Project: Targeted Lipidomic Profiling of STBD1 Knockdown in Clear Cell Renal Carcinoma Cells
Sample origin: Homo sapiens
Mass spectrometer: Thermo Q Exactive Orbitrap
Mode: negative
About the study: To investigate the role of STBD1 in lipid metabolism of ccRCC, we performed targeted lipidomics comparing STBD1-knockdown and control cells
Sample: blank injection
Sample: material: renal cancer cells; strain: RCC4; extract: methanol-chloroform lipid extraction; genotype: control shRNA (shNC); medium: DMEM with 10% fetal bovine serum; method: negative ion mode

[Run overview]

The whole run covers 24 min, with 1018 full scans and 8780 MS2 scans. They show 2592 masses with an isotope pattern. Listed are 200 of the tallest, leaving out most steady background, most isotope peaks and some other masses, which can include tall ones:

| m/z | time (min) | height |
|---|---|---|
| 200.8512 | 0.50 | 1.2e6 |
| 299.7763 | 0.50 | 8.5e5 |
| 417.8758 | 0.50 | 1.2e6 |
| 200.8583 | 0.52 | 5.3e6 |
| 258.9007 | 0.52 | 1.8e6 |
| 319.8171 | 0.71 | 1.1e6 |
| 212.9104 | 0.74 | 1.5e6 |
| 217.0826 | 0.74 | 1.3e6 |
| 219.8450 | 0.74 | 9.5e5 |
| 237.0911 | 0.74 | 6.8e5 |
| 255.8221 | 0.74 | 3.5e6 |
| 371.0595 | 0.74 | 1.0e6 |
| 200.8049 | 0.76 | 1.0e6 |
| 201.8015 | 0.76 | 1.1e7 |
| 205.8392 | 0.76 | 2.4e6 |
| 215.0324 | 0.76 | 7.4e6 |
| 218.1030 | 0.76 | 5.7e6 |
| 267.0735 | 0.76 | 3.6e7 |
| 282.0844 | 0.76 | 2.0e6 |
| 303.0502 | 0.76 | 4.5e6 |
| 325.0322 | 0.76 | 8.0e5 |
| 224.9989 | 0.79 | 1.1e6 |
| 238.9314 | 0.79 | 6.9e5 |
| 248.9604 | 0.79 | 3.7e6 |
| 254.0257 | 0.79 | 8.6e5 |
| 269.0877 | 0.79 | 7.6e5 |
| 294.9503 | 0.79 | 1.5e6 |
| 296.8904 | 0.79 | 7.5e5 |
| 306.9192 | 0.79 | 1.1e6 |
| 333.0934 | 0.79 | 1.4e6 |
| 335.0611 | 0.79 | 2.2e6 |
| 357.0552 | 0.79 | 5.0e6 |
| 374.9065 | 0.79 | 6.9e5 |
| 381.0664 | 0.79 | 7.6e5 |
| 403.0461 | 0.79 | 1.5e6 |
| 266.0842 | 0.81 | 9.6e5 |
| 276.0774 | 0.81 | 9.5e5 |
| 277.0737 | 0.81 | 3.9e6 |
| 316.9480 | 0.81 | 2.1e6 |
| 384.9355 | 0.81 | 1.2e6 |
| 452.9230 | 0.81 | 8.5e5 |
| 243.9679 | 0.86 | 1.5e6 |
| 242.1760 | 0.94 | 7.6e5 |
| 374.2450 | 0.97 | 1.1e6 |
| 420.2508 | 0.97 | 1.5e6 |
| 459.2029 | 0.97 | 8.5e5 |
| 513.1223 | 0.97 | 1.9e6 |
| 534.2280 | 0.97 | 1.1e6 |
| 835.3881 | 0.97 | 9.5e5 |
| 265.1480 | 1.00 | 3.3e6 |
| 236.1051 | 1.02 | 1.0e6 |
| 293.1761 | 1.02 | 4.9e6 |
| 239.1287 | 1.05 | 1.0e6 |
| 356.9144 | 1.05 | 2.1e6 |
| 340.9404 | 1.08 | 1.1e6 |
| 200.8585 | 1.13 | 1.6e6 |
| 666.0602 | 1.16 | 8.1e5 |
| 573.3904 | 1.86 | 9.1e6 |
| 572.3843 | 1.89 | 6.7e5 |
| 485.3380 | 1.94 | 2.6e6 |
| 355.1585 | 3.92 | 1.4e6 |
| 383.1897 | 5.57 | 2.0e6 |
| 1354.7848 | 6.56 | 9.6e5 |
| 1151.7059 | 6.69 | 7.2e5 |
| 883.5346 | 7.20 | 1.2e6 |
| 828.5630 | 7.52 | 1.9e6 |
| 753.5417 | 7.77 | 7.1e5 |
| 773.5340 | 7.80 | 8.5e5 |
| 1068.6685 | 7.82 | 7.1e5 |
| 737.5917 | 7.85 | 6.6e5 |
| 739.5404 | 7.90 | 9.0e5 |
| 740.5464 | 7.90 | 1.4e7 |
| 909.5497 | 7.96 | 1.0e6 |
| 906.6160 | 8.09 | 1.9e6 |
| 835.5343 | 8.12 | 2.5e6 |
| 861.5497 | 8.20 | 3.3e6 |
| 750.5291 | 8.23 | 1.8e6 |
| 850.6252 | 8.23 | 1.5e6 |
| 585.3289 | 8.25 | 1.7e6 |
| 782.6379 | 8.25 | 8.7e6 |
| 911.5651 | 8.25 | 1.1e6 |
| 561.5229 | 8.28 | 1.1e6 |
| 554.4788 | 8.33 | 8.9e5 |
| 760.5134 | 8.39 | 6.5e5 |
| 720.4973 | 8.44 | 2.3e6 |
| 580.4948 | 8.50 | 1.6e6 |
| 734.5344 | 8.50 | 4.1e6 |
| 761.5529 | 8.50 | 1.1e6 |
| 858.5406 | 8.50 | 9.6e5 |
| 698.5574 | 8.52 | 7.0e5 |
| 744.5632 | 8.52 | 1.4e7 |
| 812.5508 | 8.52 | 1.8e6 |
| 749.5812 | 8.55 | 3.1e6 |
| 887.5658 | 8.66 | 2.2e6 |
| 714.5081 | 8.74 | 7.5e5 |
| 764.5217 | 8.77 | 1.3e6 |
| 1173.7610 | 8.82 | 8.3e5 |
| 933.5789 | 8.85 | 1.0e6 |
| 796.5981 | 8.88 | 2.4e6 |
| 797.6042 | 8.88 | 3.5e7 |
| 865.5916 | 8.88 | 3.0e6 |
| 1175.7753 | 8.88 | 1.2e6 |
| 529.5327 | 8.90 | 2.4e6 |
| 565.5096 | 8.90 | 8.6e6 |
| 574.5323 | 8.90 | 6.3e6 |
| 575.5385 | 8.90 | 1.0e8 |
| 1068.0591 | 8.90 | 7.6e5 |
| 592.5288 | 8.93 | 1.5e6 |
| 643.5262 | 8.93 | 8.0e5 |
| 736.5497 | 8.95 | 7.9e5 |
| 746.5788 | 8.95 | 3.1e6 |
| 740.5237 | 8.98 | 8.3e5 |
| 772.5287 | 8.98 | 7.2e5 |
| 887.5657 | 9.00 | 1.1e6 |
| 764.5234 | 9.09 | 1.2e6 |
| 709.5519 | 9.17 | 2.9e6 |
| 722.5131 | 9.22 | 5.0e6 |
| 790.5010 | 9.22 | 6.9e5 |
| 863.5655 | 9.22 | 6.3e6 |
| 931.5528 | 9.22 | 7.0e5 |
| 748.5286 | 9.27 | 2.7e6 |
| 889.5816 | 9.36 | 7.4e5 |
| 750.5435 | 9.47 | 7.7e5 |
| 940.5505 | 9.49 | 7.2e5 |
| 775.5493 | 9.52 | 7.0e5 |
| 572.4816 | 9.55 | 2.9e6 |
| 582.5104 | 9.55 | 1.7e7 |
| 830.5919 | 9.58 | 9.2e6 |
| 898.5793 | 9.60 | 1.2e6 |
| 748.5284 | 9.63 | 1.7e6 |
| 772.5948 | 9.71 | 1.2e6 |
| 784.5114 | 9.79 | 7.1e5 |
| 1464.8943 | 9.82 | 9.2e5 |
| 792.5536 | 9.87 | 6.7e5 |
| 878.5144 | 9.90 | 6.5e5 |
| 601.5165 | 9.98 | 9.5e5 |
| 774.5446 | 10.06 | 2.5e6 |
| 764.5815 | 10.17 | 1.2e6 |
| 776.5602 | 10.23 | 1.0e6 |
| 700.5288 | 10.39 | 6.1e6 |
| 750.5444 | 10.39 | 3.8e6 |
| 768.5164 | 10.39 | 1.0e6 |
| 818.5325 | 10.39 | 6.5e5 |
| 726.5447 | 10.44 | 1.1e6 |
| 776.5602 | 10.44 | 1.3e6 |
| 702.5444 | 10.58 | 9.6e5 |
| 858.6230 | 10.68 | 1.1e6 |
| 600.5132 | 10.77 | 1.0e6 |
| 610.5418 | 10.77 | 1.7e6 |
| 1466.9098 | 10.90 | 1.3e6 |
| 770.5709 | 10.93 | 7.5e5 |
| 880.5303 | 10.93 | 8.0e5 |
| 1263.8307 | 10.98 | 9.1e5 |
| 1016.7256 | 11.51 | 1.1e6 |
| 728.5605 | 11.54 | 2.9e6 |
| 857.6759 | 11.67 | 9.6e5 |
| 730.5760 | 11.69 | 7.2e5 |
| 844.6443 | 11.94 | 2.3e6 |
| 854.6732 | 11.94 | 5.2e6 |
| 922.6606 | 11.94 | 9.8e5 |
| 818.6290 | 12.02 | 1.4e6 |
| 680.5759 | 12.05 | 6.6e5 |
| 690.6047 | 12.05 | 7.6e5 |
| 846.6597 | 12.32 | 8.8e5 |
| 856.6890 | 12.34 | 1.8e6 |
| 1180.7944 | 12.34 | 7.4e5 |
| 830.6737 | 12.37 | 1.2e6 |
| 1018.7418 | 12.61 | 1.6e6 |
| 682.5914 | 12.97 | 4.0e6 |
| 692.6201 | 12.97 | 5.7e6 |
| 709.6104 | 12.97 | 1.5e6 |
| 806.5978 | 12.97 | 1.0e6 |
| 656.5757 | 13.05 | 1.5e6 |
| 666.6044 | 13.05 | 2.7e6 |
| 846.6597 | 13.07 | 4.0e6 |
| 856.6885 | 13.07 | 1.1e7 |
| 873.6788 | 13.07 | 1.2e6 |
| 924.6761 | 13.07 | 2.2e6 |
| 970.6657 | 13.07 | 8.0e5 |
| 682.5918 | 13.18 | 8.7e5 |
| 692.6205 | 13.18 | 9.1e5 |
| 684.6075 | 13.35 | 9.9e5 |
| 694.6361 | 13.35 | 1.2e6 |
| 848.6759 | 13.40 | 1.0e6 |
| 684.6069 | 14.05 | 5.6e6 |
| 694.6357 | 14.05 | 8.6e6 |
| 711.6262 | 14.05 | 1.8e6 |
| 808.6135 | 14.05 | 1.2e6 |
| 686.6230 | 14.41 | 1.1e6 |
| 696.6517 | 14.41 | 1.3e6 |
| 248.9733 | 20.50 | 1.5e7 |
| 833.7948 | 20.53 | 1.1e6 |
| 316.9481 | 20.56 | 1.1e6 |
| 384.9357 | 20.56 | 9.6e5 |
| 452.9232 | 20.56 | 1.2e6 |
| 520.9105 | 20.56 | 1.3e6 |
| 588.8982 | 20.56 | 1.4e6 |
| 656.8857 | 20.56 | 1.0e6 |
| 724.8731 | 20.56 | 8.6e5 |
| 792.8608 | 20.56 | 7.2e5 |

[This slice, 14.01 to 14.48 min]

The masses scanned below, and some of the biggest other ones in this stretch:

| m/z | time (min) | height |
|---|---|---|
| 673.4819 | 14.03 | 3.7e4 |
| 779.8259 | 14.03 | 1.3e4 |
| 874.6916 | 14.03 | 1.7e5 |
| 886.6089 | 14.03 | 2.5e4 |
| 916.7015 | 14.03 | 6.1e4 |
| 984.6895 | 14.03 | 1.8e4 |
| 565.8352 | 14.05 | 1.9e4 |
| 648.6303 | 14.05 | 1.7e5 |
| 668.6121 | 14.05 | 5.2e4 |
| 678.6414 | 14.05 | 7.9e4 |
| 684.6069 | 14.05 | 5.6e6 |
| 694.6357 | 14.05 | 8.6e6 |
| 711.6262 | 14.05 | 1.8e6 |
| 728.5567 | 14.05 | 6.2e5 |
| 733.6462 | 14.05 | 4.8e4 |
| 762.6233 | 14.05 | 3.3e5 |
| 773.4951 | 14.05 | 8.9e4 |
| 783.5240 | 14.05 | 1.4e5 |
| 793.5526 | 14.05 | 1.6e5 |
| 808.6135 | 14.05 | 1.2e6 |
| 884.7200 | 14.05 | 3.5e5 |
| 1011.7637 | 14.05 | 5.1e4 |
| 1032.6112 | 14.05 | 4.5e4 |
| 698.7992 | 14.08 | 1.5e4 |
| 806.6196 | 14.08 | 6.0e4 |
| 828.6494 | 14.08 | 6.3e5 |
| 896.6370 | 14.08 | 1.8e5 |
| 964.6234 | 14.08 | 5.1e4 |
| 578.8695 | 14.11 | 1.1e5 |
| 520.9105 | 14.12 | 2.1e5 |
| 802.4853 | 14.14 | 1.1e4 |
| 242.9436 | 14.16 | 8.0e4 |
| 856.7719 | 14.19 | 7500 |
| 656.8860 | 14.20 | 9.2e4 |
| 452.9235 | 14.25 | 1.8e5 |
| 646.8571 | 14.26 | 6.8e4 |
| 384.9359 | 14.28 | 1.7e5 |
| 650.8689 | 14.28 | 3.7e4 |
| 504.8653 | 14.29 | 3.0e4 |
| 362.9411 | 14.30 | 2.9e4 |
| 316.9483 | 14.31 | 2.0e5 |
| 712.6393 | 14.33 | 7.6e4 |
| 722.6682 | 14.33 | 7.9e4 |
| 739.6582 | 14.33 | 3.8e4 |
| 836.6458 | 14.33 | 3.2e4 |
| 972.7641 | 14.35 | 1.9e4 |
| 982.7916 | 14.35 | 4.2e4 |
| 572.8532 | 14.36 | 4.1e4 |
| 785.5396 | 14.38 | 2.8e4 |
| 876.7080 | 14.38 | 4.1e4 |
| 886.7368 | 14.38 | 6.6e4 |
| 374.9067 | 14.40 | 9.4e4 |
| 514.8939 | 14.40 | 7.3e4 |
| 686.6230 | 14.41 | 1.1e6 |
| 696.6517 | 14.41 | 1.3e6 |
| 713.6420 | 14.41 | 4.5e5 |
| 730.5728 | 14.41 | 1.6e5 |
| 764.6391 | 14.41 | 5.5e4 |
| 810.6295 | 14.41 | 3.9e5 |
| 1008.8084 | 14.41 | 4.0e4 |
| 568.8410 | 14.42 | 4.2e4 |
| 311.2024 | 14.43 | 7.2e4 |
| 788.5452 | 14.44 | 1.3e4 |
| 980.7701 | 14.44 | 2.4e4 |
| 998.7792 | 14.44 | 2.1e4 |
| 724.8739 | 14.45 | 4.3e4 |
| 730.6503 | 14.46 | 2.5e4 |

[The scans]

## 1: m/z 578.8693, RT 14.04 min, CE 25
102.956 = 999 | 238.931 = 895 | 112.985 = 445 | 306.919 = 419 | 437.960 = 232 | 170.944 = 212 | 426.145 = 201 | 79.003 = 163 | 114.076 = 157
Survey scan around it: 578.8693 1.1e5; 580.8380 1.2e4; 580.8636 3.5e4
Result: Likely inorganic or metal-containing ion.

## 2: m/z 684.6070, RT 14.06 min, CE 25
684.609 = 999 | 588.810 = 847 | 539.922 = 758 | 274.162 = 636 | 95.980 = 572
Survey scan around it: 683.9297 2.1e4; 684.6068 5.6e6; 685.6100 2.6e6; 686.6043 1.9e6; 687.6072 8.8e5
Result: Likely inorganic or metal-containing ion.

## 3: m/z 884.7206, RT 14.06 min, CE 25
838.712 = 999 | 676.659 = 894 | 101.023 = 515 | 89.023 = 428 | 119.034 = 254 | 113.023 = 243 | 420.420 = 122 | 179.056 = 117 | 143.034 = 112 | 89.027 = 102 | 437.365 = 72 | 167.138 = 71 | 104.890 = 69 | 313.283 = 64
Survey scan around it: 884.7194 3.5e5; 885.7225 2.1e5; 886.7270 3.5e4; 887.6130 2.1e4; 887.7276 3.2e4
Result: Composition C51H98NO10-; not identified further.

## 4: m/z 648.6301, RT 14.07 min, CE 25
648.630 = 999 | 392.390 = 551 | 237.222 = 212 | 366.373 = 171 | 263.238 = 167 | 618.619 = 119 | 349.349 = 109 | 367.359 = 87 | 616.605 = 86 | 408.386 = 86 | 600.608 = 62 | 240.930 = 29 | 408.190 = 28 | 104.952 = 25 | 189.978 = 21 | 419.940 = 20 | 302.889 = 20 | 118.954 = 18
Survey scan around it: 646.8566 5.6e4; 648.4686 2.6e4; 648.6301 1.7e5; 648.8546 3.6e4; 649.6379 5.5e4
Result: Tentative: Cer 42:1;O2 (C42H83NO3, [M-H]-). Only the total of carbons and double bonds is known.
Peak formulas, by exact mass: 648.630 = C42H82NO3- precursor; 618.619 = C41H80NO2- loss of CH2O; 392.390 = C26H50NO-; 366.373 = C24H48NO-; 263.238 = C18H31O-; 237.222 = C16H29O-

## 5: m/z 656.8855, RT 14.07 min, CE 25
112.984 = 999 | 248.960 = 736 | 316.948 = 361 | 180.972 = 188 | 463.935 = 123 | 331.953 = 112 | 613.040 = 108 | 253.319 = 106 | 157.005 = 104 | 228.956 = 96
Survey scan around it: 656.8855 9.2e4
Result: Likely inorganic or metal-containing ion.

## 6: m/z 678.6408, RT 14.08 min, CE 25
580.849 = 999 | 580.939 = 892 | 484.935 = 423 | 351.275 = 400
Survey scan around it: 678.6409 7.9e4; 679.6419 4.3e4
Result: Ion formula probably C43H84NO4-. Another ion of the same compound would help confirm this. Some main peaks are unassigned, so the spectrum may be mixed.

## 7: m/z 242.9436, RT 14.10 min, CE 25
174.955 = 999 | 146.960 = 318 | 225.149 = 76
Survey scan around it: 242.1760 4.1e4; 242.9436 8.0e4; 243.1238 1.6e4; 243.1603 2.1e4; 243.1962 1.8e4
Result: Likely inorganic or metal-containing ion. A better scan would help confirm this.

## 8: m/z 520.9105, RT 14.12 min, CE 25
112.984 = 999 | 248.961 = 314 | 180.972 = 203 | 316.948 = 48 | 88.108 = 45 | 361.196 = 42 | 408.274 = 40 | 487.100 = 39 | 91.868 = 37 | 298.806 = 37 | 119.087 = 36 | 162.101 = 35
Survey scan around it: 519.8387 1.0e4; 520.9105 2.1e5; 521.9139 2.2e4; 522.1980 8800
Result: Likely inorganic or metal-containing ion.

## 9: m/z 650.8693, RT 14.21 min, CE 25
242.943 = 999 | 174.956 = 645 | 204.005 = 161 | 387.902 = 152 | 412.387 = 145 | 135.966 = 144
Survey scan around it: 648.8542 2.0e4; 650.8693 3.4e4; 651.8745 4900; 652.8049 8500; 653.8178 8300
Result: Likely inorganic or metal-containing ion.

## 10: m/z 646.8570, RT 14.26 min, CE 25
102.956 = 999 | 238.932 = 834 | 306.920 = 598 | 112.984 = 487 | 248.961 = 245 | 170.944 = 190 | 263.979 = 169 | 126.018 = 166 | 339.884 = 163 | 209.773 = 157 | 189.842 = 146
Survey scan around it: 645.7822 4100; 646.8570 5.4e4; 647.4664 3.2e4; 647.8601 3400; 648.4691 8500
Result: Likely inorganic or metal-containing ion.

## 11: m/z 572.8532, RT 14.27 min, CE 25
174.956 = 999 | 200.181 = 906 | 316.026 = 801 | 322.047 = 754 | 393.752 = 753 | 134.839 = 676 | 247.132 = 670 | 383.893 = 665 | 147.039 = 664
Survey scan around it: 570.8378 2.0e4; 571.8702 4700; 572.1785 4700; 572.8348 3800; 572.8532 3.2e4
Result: Likely inorganic or metal-containing ion. A better scan would help confirm this.

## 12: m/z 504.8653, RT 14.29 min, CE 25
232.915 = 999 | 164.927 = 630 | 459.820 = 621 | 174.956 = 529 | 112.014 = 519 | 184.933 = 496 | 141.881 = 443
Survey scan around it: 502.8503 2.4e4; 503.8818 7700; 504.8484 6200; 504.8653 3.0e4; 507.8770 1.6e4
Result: Likely inorganic or metal-containing ion.

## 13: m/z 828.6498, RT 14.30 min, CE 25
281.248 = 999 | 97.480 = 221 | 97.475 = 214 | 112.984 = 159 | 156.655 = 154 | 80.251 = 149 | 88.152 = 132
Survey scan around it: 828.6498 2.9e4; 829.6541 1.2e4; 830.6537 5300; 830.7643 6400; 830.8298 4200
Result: Composition C47H91NO8P-; not identified further. A better scan would help confirm this. Some main peaks are unassigned, so the spectrum may be mixed.

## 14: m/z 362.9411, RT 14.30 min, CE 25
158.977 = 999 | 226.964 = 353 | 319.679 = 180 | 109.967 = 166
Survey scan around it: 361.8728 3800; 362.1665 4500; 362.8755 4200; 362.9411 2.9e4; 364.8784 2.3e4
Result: Likely inorganic or metal-containing ion.

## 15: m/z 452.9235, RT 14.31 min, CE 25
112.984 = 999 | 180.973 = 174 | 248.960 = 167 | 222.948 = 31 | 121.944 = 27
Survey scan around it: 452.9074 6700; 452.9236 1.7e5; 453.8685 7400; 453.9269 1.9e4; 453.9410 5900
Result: Likely inorganic or metal-containing ion.

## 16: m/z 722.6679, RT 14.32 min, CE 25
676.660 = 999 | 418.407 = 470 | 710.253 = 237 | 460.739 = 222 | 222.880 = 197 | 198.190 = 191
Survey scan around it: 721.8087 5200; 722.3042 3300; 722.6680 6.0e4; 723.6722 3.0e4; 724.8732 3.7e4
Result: Ion formula probably C45H88NO5-.

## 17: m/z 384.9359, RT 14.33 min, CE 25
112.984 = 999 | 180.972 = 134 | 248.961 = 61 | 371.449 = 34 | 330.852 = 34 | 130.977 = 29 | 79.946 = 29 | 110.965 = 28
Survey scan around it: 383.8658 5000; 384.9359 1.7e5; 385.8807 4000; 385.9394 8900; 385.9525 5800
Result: Reads as salt cluster ion (C6O6F9Na2-).

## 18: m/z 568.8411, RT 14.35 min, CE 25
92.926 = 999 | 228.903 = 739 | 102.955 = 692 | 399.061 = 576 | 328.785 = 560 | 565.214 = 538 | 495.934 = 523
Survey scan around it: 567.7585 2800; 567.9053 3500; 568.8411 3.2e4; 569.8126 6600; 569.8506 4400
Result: Likely inorganic or metal-containing ion.

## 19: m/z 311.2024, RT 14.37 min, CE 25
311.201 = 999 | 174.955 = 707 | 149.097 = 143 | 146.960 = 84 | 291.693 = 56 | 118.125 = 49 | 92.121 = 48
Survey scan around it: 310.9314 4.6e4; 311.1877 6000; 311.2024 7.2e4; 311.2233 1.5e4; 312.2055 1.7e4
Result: Ion formula probably C21H27O2-.

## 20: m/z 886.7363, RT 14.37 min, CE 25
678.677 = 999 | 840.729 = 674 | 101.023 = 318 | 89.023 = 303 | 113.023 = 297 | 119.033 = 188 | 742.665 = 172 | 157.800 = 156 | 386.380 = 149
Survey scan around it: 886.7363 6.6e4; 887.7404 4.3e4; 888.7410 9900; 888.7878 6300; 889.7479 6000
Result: Ion formula probably C51H100NO10-.
Peak formulas, by exact mass: 840.729 = C50H98NO8- loss of CH2O2; 678.677 = C44H88NO3-; 386.380 = C27H48N-

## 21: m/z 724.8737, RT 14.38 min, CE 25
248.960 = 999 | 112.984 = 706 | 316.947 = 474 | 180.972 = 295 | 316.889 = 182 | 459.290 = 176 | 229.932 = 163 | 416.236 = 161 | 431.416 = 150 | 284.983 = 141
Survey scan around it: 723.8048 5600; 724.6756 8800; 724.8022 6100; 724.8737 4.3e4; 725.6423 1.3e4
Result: Reads as salt cluster ion (C11H7O18F6Na8-).

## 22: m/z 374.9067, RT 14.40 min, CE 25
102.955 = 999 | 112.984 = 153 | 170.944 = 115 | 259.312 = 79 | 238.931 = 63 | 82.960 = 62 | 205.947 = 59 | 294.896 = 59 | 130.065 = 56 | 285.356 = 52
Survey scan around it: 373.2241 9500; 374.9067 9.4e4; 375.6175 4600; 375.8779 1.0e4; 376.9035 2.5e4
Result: Reads as salt cluster ion (C5H5O10ClNa5-).

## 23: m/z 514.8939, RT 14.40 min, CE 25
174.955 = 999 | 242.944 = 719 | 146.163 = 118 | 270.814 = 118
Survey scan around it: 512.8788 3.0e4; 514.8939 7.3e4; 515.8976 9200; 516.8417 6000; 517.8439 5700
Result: Likely inorganic or metal-containing ion.

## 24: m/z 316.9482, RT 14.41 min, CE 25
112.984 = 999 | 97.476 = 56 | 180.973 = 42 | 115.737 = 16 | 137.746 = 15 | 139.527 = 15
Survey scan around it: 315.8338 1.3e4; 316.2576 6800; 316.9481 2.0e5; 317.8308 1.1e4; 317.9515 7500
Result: Reads as salt cluster ion (C5HO6F6Na2-).

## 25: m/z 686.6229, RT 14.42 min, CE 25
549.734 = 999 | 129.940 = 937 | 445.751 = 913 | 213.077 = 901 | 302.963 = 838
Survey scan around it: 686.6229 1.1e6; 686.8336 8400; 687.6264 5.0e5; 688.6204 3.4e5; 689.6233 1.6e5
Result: Likely inorganic or metal-containing ion.

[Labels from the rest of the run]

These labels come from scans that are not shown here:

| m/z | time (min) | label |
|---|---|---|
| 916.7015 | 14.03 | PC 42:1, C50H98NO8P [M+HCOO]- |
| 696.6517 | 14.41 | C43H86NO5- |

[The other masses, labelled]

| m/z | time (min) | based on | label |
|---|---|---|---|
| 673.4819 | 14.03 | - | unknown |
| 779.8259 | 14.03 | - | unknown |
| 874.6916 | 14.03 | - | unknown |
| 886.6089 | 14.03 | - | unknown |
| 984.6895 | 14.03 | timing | probably [M+HCOO+HCOONa]- of the molecule that gives 916.7015 (PC 42:1) |
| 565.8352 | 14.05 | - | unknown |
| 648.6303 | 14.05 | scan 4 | tentatively Cer 42:1;O2 or an isomer, C42H83NO3 [M-H]- |
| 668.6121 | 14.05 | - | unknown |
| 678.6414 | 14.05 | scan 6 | tentatively C43H84NO4- (the spectrum may be mixed) |
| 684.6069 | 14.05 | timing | probably [M+Cl]- of the molecule that gives 648.6303 (tentatively Cer 42:1;O2 or an isomer) |
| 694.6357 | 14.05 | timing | probably [M+HCOO]- of the molecule that gives 648.6303 (tentatively Cer 42:1;O2 or an isomer) |
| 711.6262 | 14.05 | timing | probably [M+NO3]- of the molecule that gives 648.6303 (tentatively Cer 42:1;O2 or an isomer) |
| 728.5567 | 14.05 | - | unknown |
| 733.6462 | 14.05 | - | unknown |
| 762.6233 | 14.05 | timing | probably [M+CF3COO]- of the molecule that gives 648.6303 (tentatively Cer 42:1;O2 or an isomer) |
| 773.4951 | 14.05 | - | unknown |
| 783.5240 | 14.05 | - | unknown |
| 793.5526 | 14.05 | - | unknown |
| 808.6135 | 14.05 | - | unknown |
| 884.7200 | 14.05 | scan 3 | probably C51H98NO10- |
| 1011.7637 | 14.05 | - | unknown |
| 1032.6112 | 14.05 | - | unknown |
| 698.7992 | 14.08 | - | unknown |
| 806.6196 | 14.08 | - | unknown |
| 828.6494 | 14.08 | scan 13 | probably C47H91NO8P- (the spectrum may be mixed) |
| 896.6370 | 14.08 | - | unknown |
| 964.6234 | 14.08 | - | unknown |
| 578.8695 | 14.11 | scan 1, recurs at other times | probably an inorganic or metal-containing ion (perhaps background, or a peak's tail) |
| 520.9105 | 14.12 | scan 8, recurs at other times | probably an inorganic or metal-containing ion (perhaps background, or a peak's tail) |
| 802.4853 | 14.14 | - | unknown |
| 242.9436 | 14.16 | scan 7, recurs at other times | probably an inorganic or metal-containing ion (perhaps background, or a peak's tail) |
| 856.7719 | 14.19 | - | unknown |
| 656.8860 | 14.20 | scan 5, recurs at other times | probably an inorganic or metal-containing ion (perhaps background, or a peak's tail) |
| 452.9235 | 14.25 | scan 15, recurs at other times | probably an inorganic or metal-containing ion (perhaps background, or a peak's tail) |
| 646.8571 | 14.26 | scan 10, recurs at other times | probably an inorganic or metal-containing ion (perhaps background, or a peak's tail) |
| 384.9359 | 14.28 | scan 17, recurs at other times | probably a salt cluster ion (perhaps background, or a peak's tail) |
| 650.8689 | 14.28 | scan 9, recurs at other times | probably an inorganic or metal-containing ion (perhaps background, or a peak's tail) |
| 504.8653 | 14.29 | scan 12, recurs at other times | probably an inorganic or metal-containing ion (perhaps background, or a peak's tail) |
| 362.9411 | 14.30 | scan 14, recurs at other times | probably an inorganic or metal-containing ion (perhaps background, or a peak's tail) |
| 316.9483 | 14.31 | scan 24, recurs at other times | probably a salt cluster ion (perhaps background, or a peak's tail) |
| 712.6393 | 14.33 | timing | probably [M+Cl]- of the molecule that gives 722.6682 (tentatively C44H87NO3) |
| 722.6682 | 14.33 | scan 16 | tentatively C45H88NO5-, which with 712.6393 and 739.6582 fits [M+HCOO]- of C44H87NO3 |
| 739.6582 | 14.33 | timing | probably [M+NO3]- of the molecule that gives 722.6682 (tentatively C44H87NO3) |
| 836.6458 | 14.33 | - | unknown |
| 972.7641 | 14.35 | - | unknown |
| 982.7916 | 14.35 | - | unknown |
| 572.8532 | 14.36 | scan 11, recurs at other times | probably an inorganic or metal-containing ion (perhaps background, or a peak's tail) |
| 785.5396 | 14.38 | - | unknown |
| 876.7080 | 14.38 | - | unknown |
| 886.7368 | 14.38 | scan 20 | tentatively C51H100NO10- |
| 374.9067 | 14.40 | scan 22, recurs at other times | probably a salt cluster ion (perhaps background, or a peak's tail) |
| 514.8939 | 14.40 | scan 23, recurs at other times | probably an inorganic or metal-containing ion (perhaps background, or a peak's tail) |
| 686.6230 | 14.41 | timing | probably [M+Cl]- of the molecule that gives 696.6517 (C42H85NO3) |
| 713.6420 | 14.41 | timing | probably [M+NO3]- of the molecule that gives 696.6517 (C42H85NO3) |
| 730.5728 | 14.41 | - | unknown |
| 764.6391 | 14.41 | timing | probably [M+HCOO+HCOONa]- of the molecule that gives 696.6517 (C42H85NO3) |
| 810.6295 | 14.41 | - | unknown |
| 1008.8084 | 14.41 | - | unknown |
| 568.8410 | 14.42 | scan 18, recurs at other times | probably an inorganic or metal-containing ion (perhaps background, or a peak's tail) |
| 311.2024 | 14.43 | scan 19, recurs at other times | tentatively C21H27O2- (perhaps background, or a peak's tail) |
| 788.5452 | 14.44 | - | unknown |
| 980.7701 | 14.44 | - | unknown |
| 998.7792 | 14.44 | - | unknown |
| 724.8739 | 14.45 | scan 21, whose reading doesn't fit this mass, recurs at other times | unknown (perhaps background, or a peak's tail) |
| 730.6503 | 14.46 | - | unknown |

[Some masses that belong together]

- At 14.03 min, 2 masses probably come from one molecule, PC 42:1 (C50H98NO8P): 916.7015 [M+HCOO]- and 984.6895 [M+HCOO+HCOONa]-.
- At 14.05 min, 5 masses probably come from one molecule, tentatively Cer 42:1;O2 or an isomer (C42H83NO3): 648.6303 [M-H]-, 694.6357 [M+HCOO]-, 684.6069 [M+Cl]-, 711.6262 [M+NO3]- and 762.6233 [M+CF3COO]-.
- At 14.33 min, 3 masses probably come from one molecule, C44H87NO3: 722.6682 [M+HCOO]-, 712.6393 [M+Cl]- and 739.6582 [M+NO3]-.
- At 14.41 min, 4 masses probably come from one molecule, C42H85NO3: 696.6517 [M+HCOO]-, 686.6230 [M+Cl]-, 713.6420 [M+NO3]- and 764.6391 [M+HCOO+HCOONa]-.